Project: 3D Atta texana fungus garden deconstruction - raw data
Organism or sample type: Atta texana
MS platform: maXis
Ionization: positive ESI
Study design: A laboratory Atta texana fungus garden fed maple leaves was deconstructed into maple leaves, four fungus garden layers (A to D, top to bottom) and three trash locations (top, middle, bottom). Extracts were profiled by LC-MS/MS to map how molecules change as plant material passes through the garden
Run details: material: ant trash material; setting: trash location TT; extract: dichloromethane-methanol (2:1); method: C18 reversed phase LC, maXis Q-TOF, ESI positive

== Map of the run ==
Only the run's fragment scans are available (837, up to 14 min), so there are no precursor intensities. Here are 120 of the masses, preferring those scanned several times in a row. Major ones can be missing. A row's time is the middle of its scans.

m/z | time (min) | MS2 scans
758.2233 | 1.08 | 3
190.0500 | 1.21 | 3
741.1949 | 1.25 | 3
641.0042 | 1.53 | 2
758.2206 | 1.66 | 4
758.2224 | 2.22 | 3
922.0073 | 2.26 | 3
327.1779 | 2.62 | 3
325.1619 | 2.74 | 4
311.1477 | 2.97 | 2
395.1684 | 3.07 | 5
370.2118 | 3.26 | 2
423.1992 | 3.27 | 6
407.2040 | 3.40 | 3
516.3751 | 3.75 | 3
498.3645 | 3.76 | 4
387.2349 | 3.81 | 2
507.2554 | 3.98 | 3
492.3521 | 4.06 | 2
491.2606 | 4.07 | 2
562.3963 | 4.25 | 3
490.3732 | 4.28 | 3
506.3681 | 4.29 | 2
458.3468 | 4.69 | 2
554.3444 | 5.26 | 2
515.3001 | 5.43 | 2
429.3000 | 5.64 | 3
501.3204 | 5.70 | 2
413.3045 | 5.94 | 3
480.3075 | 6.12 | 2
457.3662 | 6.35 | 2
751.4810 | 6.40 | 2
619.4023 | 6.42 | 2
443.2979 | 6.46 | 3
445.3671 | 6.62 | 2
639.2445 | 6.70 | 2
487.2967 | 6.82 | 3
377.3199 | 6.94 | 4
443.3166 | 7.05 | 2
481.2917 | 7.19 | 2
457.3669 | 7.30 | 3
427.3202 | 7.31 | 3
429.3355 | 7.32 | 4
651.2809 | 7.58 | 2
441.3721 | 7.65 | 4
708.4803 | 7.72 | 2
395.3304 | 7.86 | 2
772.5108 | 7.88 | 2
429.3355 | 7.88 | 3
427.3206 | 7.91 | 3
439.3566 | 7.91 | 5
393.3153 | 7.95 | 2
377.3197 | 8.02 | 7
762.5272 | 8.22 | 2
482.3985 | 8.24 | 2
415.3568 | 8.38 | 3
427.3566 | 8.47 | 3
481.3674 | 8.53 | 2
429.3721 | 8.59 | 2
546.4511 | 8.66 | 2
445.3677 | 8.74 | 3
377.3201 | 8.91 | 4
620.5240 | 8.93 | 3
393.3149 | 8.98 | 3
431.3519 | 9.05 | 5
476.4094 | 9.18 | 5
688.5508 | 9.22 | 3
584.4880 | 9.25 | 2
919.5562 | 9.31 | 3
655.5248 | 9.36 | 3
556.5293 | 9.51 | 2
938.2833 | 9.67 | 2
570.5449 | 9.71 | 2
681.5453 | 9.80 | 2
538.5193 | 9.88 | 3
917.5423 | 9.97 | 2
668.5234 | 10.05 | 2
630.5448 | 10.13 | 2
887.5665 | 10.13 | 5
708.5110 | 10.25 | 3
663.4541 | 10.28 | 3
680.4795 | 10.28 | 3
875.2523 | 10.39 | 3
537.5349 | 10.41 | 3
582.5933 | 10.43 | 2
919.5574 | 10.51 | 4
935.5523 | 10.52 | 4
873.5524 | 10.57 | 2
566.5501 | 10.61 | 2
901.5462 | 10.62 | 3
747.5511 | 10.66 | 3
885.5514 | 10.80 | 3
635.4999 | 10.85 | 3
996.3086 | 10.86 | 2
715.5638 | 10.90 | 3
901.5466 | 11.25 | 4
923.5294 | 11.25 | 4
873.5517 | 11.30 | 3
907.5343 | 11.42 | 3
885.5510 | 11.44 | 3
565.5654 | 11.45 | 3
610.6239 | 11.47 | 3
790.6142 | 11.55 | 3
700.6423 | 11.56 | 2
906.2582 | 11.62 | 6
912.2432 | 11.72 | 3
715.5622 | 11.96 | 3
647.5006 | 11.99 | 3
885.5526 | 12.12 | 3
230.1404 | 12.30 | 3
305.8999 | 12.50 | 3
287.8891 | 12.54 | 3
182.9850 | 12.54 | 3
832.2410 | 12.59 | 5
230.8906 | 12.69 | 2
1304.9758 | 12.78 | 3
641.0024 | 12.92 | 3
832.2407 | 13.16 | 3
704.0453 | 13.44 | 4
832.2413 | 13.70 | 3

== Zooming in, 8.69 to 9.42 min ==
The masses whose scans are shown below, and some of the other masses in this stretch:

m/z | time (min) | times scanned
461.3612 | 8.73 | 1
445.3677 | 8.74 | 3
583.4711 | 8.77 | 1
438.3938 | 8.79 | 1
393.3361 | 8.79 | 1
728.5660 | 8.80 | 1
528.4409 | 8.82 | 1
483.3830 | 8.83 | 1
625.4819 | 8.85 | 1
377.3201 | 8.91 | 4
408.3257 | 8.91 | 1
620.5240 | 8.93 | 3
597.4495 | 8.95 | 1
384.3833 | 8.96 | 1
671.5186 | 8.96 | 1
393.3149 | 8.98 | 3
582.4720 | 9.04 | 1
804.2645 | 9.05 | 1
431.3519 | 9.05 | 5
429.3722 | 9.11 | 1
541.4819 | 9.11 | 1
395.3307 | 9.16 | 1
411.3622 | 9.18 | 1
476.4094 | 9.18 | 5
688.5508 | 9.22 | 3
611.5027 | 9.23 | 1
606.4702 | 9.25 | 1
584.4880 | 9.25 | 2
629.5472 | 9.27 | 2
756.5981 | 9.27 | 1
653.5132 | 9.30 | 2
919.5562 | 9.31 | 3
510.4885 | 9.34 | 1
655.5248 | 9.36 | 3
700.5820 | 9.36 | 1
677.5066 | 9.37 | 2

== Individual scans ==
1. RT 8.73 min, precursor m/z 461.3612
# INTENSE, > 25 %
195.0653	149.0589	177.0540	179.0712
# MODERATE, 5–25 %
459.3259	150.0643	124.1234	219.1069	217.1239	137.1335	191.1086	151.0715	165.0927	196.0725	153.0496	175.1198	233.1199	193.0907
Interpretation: Tentative composition C29H49O4+. This scan alone may not settle the call. (p = 0.85).
Peak formulas, by exact mass:
  149.0589 C9H9O2+
  177.0540 C10H9O3+
  195.0653 C10H11O4+
Chance of each structure for C29H48O4 [M+H]+:
  Lexacalcitol, C=C1C(=CC=C2CCCC3(C)C2CCC3C(C)OCCCC(O)(CC)CC)CC(O)CC1O 0.17
  Cc1c(C)c2c(c(C(=O)O)c1O)CCC(C)(CCCC(C)CCCC(C)CCCC(C)C)O2 0.08
  COC1=C(OC)C(=O)C(CC=C(C)CCCC(C)CCCC(C)CCCC(C)C)=C(C)C1=O 0.03
  Cc1cc(OCC(=O)O)cc2c1OC(C)(CCCC(C)CCCC(C)CCCC(C)C)CC2 0.03
  something else 0.69

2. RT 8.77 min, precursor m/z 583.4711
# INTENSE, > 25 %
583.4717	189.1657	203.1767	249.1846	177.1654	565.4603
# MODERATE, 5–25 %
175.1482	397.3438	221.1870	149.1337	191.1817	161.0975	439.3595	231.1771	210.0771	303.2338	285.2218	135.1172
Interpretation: Losses from the precursor: H2O to 565.4603. Small ions: 135.1172 C10H15+. No confident formula. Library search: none.

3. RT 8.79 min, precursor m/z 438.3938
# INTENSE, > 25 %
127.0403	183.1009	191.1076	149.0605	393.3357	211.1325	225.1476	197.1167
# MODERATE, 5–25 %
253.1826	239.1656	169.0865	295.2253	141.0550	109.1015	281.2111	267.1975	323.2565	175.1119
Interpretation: Losses from the precursor: C2H7N to 393.3357. Small ions: 169.0865 C9H13O3+, 141.0550 C7H9O3+, 109.1015 C8H13+. No confident formula. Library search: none.

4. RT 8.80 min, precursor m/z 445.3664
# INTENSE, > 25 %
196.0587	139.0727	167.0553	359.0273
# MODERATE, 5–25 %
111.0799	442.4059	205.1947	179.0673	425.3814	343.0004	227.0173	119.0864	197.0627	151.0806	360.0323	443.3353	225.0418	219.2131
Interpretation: Ion formula C29H49O3+; adduct and structure open. This scan alone may not settle the call. Much of the strong signal is not assigned to this ion.

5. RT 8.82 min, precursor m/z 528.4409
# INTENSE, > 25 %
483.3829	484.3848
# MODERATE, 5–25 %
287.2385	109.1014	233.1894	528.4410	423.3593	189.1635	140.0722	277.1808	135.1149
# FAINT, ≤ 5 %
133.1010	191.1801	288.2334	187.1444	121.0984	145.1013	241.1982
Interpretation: Tentative composition C34H58NO3+. (p = 0.83).
Peak formulas, by exact mass:
  109.1014 C8H13+
  133.1010 C10H13+
  145.1013 C11H13+
  189.1635 C14H21+
  191.1801 C14H23+
  233.1894 C16H25O+
  277.1808 C17H25O3+
  288.2334 C19H30NO+
  483.3829 C32H51O3+ (C2H7N lost)
  528.4410 C34H58NO3+ (precursor)

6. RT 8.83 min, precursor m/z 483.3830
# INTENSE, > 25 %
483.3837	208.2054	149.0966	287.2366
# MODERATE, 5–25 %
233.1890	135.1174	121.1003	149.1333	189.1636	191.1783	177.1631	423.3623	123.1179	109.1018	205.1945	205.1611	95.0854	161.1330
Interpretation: C32H51O3+; most likely C32H50O3 as [M+H]+. No structure assigned. (p = 0.96). Class: Prenol lipids.
Peak formulas, by exact mass:
  95.0854 C7H11+
  109.1018 C8H13+
  121.1003 C9H13+
  135.1174 C10H15+
  149.0966 C10H13O+
  149.1333 C11H17+
  161.1330 C12H17+
  177.1631 C13H21+
  189.1636 C14H21+
  191.1783 C14H23+
  205.1945 C15H25+
  233.1890 C16H25O+
  287.2366 C20H31O+ (C12H20O2 lost)
  423.3623 C30H47O+ (C2H4O2 lost)
  483.3837 C32H51O3+ (precursor)
Chance of each structure for C32H50O3 [M+H]+:
  CC(=O)OC1CCC2(C)C(CCC3(C)C2C(=O)C=C2C4C(C)C(C)CCC4(C)CCC23C)C1(C)C 0.16
  CC(=O)OC1CCC2(C)C(CCC3(C)C2C(=O)C=C2C4CC(C)(C)CCC4(C)CCC23C)C1(C)C 0.09
  CC(=O)OC1CCC2(C)C3=CC(=O)C4C5CC(C)(C)CCC5(C)CCC4(C)C3(C)CCC2C1(C)C 0.04
  CC(=O)OC1CCC2(C)C(CCC3(C)C2C(=O)C=C2C4C(C(C)C)CCC4(C)CCC23C)C1(C)C 0.04
  something else 0.67

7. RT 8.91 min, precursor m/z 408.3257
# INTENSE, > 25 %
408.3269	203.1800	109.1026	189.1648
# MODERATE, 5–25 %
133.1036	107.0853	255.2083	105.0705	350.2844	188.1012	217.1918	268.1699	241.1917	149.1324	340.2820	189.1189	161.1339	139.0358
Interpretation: Tentative composition C28H42NO+.

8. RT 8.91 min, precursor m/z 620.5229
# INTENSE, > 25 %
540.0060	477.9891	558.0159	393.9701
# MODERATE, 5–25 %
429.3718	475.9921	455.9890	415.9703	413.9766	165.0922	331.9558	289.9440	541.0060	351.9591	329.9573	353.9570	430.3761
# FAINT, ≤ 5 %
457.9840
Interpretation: Tentative composition C38H70NO5+. Much of the strong signal is not assigned to this ion.

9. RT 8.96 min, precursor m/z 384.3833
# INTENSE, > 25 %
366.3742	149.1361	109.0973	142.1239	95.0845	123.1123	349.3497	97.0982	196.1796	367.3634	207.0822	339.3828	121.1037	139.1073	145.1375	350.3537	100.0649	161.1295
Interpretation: Ion formula C24H50NO2+; adduct and structure open.

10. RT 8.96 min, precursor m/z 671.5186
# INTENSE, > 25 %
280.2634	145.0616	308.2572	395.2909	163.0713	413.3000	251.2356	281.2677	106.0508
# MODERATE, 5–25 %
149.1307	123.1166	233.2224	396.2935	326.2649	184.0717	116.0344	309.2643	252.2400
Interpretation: Small ions: 123.1166 C9H15+, 116.0344 C4H6NO3+. No confident formula. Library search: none.

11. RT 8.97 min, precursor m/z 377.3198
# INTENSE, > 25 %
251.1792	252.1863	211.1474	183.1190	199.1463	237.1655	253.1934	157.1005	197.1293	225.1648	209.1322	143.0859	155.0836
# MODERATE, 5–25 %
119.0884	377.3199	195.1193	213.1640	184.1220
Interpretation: Tentative composition C28H41+.

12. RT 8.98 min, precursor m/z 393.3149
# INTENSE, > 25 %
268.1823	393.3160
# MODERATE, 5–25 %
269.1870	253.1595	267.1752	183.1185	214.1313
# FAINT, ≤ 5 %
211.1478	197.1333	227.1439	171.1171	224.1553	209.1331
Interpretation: Ranked ion formulas (unconfirmed): C28H41O+, score 0.75. If C28H41O+: assigned product ions: 267.1752 C19H23O+, 253.1595 C18H21O+, 227.1439 C16H19O+, 211.1478 C16H19+, 209.1331 C16H17+, 197.1333 C15H17+, 171.1171 C13H15+. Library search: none.

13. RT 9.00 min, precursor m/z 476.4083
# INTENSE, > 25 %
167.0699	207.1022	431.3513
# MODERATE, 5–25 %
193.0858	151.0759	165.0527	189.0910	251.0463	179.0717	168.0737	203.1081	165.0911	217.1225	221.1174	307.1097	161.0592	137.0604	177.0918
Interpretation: Losses from the precursor: C2H7N to 431.3513. Ranked ion formulas (unconfirmed): C30H54NO3+, score 0.65. If right, neutral C30H53NO3, [M+H]+. If C30H54NO3+: fragments: 431.3513 C28H47O3+, 221.1174 C13H17O3+, 217.1225 C14H17O2+, 207.1022 C12H15O3+, 193.0858 C11H13O3+, 189.0910 C12H13O2+, 177.0918 C11H13O2+, 167.0699 C9H11O3+, 165.0911 C10H13O2+, 161.0592 C10H9O2+, 151.0759 C9H11O2+, 137.0604 C8H9O2+. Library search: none.

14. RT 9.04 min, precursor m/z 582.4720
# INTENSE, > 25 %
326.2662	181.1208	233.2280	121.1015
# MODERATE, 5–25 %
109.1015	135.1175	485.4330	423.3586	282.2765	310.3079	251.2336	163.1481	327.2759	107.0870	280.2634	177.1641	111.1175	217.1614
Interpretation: Tentative composition C34H64NO6+.

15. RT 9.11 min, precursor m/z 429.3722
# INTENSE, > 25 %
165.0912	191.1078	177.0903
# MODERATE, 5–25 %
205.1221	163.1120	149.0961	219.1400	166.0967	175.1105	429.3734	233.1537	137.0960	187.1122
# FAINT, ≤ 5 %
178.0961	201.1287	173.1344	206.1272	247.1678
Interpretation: C29H49O2+; most likely C29H48O2 as [M+H]+. No structure assigned. (p = 0.72). Class: Prenol lipids.
Peak formulas, by exact mass:
  137.0960 C9H13O+
  149.0961 C10H13O+
  163.1120 C11H15O+
  165.0912 C10H13O2+
  177.0903 C11H13O2+
  187.1122 C13H15O+
  205.1221 C13H17O2+
  233.1537 C15H21O2+ (C14H28 lost)
  247.1678 C16H23O2+ (C13H26 lost)
  429.3734 C29H49O2+ (precursor)

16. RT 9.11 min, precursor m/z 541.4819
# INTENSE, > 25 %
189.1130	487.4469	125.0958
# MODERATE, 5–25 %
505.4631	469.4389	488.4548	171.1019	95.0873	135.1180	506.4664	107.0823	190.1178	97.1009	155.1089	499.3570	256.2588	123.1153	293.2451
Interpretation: Tentative composition C33H65O5+.

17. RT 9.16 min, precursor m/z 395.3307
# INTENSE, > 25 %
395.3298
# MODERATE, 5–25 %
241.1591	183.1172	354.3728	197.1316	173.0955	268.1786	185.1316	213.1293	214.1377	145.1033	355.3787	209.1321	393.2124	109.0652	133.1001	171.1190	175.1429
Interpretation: Tentative composition C28H43O+.

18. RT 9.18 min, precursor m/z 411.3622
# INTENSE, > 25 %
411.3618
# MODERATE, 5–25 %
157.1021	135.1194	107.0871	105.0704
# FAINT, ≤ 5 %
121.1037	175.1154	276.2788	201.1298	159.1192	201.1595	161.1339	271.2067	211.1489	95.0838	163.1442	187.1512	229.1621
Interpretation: Tentative composition C29H47O+.

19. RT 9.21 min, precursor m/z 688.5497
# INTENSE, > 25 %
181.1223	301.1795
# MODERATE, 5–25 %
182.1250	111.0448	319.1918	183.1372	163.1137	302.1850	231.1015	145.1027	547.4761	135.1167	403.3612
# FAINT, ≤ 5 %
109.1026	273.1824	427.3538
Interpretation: Tentative composition C42H74NO6+. This scan alone may not settle the call. (p = 0.80).
Peak formulas, by exact mass:
  111.0448 C6H7O2+
  135.1167 C10H15+
  181.1223 C11H17O2+
  183.1372 C11H19O2+
  231.1015 C14H15O3+
  301.1795 C19H25O3+

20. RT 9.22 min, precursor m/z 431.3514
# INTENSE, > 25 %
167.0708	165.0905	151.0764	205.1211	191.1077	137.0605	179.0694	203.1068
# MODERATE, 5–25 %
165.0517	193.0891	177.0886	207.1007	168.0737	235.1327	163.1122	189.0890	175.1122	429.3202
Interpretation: Tentative composition C28H47O3+. (p = 0.72).
Peak formulas, by exact mass:
  137.0605 C8H9O2+
  163.1122 C11H15O+
  165.0905 C10H13O2+
  167.0708 C9H11O3+
  175.1122 C12H15O+
  179.0694 C10H11O3+
  203.1068 C13H15O2+
  205.1211 C13H17O2+
  207.1007 C12H15O3+
  235.1327 C14H19O3+ (C14H28 lost)
Chance of each structure for C28H46O3 [M+H]+:
  CC1=C(C)C2=C(CCC(C)(CCCC(C)CCCC(C)CCCC(C)C)O2)C(=O)C1=O 0.11
  CC(=CCC1=C(O)C(C)=C(C)C(=O)C1=O)CCCC(C)CCCC(C)CCCC(C)C 0.06
  Cc1c(O)cc2c(c1C)OC(C)(CCCC(C)CCCC(C)CCCC(C)C)CC2=O 0.05
  Cc1c(O)cc2c(c1C=O)OC(C)(CCCC(C)CCCC(C)CCCC(C)C)CC2 0.03
  something else 0.75

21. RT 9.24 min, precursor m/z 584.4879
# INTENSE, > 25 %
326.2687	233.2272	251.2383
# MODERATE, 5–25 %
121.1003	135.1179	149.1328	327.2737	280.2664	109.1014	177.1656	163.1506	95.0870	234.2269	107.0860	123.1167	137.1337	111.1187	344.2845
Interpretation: Small ions: 149.1328 C11H17+, 123.1167 C9H15+, 121.1003 C9H13+, 109.1014 C8H13+, 107.0860 C8H11+. No confident formula. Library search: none.

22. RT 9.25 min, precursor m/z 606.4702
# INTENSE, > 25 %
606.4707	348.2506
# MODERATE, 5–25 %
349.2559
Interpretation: Tentative composition C34H65NNaO6+. (p = 0.66).
Peak formulas, by exact mass:
  348.2506 C19H35NNaO3+
  606.4707 C34H65NNaO6+ (precursor)

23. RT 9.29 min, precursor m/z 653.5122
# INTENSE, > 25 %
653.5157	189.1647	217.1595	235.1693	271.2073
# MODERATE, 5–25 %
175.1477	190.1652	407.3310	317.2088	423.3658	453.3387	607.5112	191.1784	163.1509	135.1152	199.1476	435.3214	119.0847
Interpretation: Ion formula C42H69O5+; adduct and structure open. This scan alone may not settle the call.

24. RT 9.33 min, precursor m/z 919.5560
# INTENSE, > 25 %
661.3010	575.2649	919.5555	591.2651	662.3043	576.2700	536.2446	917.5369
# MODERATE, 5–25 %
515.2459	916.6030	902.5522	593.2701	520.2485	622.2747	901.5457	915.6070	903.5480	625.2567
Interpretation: C55H75N4O8+; most likely C55H74N4O8 as [M+H]+. No structure assigned. This scan alone may not settle the call. (p = 0.71).
Peak formulas, by exact mass:
  515.2459 C33H31N4O2+
  520.2485 C34H34NO4+
  536.2446 C34H34NO5+
  593.2701 C32H39N3O8+•
  625.2567 C36H37N2O8+
  661.3010 C39H41N4O6+
  901.5457 C55H73N4O7+ (H2O lost)
  902.5522 C55H74N4O7+•
  919.5555 C55H75N4O8+ (precursor)

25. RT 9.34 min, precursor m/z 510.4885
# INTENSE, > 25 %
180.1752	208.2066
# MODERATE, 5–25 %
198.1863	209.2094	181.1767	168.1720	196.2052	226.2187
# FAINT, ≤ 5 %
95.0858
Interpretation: Ranked ion formulas (unconfirmed): C32H64NO3+, score 0.79. If right, neutral C32H63NO3, [M+H]+. If C32H64NO3+: fragment formulas: 208.2066 C14H26N+, 196.2052 C13H26N+, 180.1752 C12H22N+, 95.0858 C7H11+. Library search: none.

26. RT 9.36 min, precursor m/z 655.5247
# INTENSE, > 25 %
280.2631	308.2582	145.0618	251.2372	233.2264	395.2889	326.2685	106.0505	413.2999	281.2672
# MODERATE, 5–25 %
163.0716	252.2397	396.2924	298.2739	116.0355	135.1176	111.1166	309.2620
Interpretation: C37H71N2O7+; most likely C37H70N2O7 as [M+H]+. No structure assigned. (p = 1.00). Class: Carboxylic acids and derivatives.
Peak formulas, by exact mass:
  106.0505 C3H8NO3+
  111.1166 C8H15+
  135.1176 C10H15+
  163.0716 C5H11N2O4+
  233.2264 C17H29+
  251.2372 C17H31O+
  280.2631 C18H34NO+
  298.2739 C18H36NO2+
  308.2582 C19H34NO2+
  326.2685 C19H36NO3+
  395.2889 C22H39N2O4+
  413.2999 C22H41N2O5+
Chance of each structure for C37H70N2O7 [M+H]+:
  CC(C)CCCCCCCCCCCC(=O)OC(CCCCCCCCCCCC(C)C)CC(=O)NCC(=O)NC(CO)C(=O)O 0.49
  NAGlySer 15:0/17:0, CCCCCCCCCCCCCCC(=O)OC(CCCCCCCC)CCCCCCCC(=O)NCC(=O)NC(CO)C(=O)O 0.05
  something else 0.46

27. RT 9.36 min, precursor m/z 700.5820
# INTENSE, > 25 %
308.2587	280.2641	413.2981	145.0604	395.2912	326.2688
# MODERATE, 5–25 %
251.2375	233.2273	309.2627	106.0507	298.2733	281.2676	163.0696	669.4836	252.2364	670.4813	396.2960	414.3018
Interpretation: C39H78N3O7+; most likely C39H74N2O7 as [M+NH4]+. No structure assigned. (p = 0.99). Class: Carboxylic acids and derivatives.
Peak formulas, by exact mass:
  106.0507 C3H8NO3+
  145.0604 C5H9N2O3+
  233.2273 C17H29+
  251.2375 C17H31O+
  280.2641 C18H34NO+
  298.2733 C18H36NO2+
  308.2587 C19H34NO2+
  326.2688 C19H36NO3+
Chance of each structure for C39H74N2O7 [M+NH4]+:
  CC(C)CCCCCCCCCCCCCC(=O)OC(CCCCCCCCCCCC(C)C)CC(=O)NCC(=O)NC(CO)C(=O)O 0.28
  CCCCCCCCCCCCCCCCC(=O)OC(CCCCCCCC)CCCCCCCC(=O)NCC(=O)NC(CO)C(=O)O 0.11
  something else 0.61

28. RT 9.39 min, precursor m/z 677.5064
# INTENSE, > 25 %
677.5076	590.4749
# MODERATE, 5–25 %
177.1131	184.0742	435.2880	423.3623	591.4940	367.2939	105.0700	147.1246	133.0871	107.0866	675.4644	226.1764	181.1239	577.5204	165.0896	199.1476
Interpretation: Comes out with scan 26, and together they fit one molecule, C37H70N2O7, as [M+H]+ there and [M+Na]+ here. Without that clue: Small ions: 147.1246 C5H15N4O+, 105.0700 C8H9+. No confident formula. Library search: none.

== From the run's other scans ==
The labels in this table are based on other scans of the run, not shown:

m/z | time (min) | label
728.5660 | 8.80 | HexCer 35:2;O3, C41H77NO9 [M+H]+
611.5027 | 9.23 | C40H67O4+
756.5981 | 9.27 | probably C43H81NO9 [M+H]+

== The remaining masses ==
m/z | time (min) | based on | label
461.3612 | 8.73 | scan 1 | tentatively C29H49O4+
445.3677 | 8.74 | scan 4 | probably C29H49O3+ (the spectrum may be mixed)
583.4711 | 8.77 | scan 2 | unassigned
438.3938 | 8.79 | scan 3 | unassigned
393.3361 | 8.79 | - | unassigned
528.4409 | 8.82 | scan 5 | tentatively C34H58NO3+
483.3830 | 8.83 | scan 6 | probably C32H50O3 [M+H]+
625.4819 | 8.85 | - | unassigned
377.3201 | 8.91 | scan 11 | tentatively C28H41+
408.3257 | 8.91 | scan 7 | tentatively C28H42NO+
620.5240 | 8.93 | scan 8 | tentatively C38H70NO5+ (the spectrum may be mixed)
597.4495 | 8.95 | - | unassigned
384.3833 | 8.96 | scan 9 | probably C24H50NO2+
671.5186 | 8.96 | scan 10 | unassigned
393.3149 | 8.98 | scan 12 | unassigned
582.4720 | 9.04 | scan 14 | tentatively C34H64NO6+
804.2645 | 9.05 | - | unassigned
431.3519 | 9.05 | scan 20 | tentatively C28H47O3+
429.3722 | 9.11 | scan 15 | probably C29H48O2 [M+H]+
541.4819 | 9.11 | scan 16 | tentatively C33H65O5+
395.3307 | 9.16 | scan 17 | tentatively C28H43O+
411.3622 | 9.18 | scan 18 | tentatively C29H47O+
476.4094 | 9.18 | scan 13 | unassigned
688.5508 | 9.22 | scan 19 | tentatively C42H74NO6+
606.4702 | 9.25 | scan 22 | tentatively C34H65NNaO6+
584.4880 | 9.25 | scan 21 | unassigned
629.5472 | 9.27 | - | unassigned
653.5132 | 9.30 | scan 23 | probably C42H69O5+
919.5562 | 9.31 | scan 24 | probably C55H74N4O8 [M+H]+
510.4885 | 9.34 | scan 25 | unassigned
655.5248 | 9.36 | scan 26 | probably C37H70N2O7 [M+H]+
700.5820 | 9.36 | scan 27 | probably C39H74N2O7 [M+NH4]+
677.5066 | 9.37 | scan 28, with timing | probably [M+Na]+ of the molecule that gives 655.5248 (C37H70N2O7)

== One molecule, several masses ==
- At 9.36 min, 2 masses probably come from one molecule, C37H70N2O7: 655.5248 [M+H]+ and 677.5066 [M+Na]+.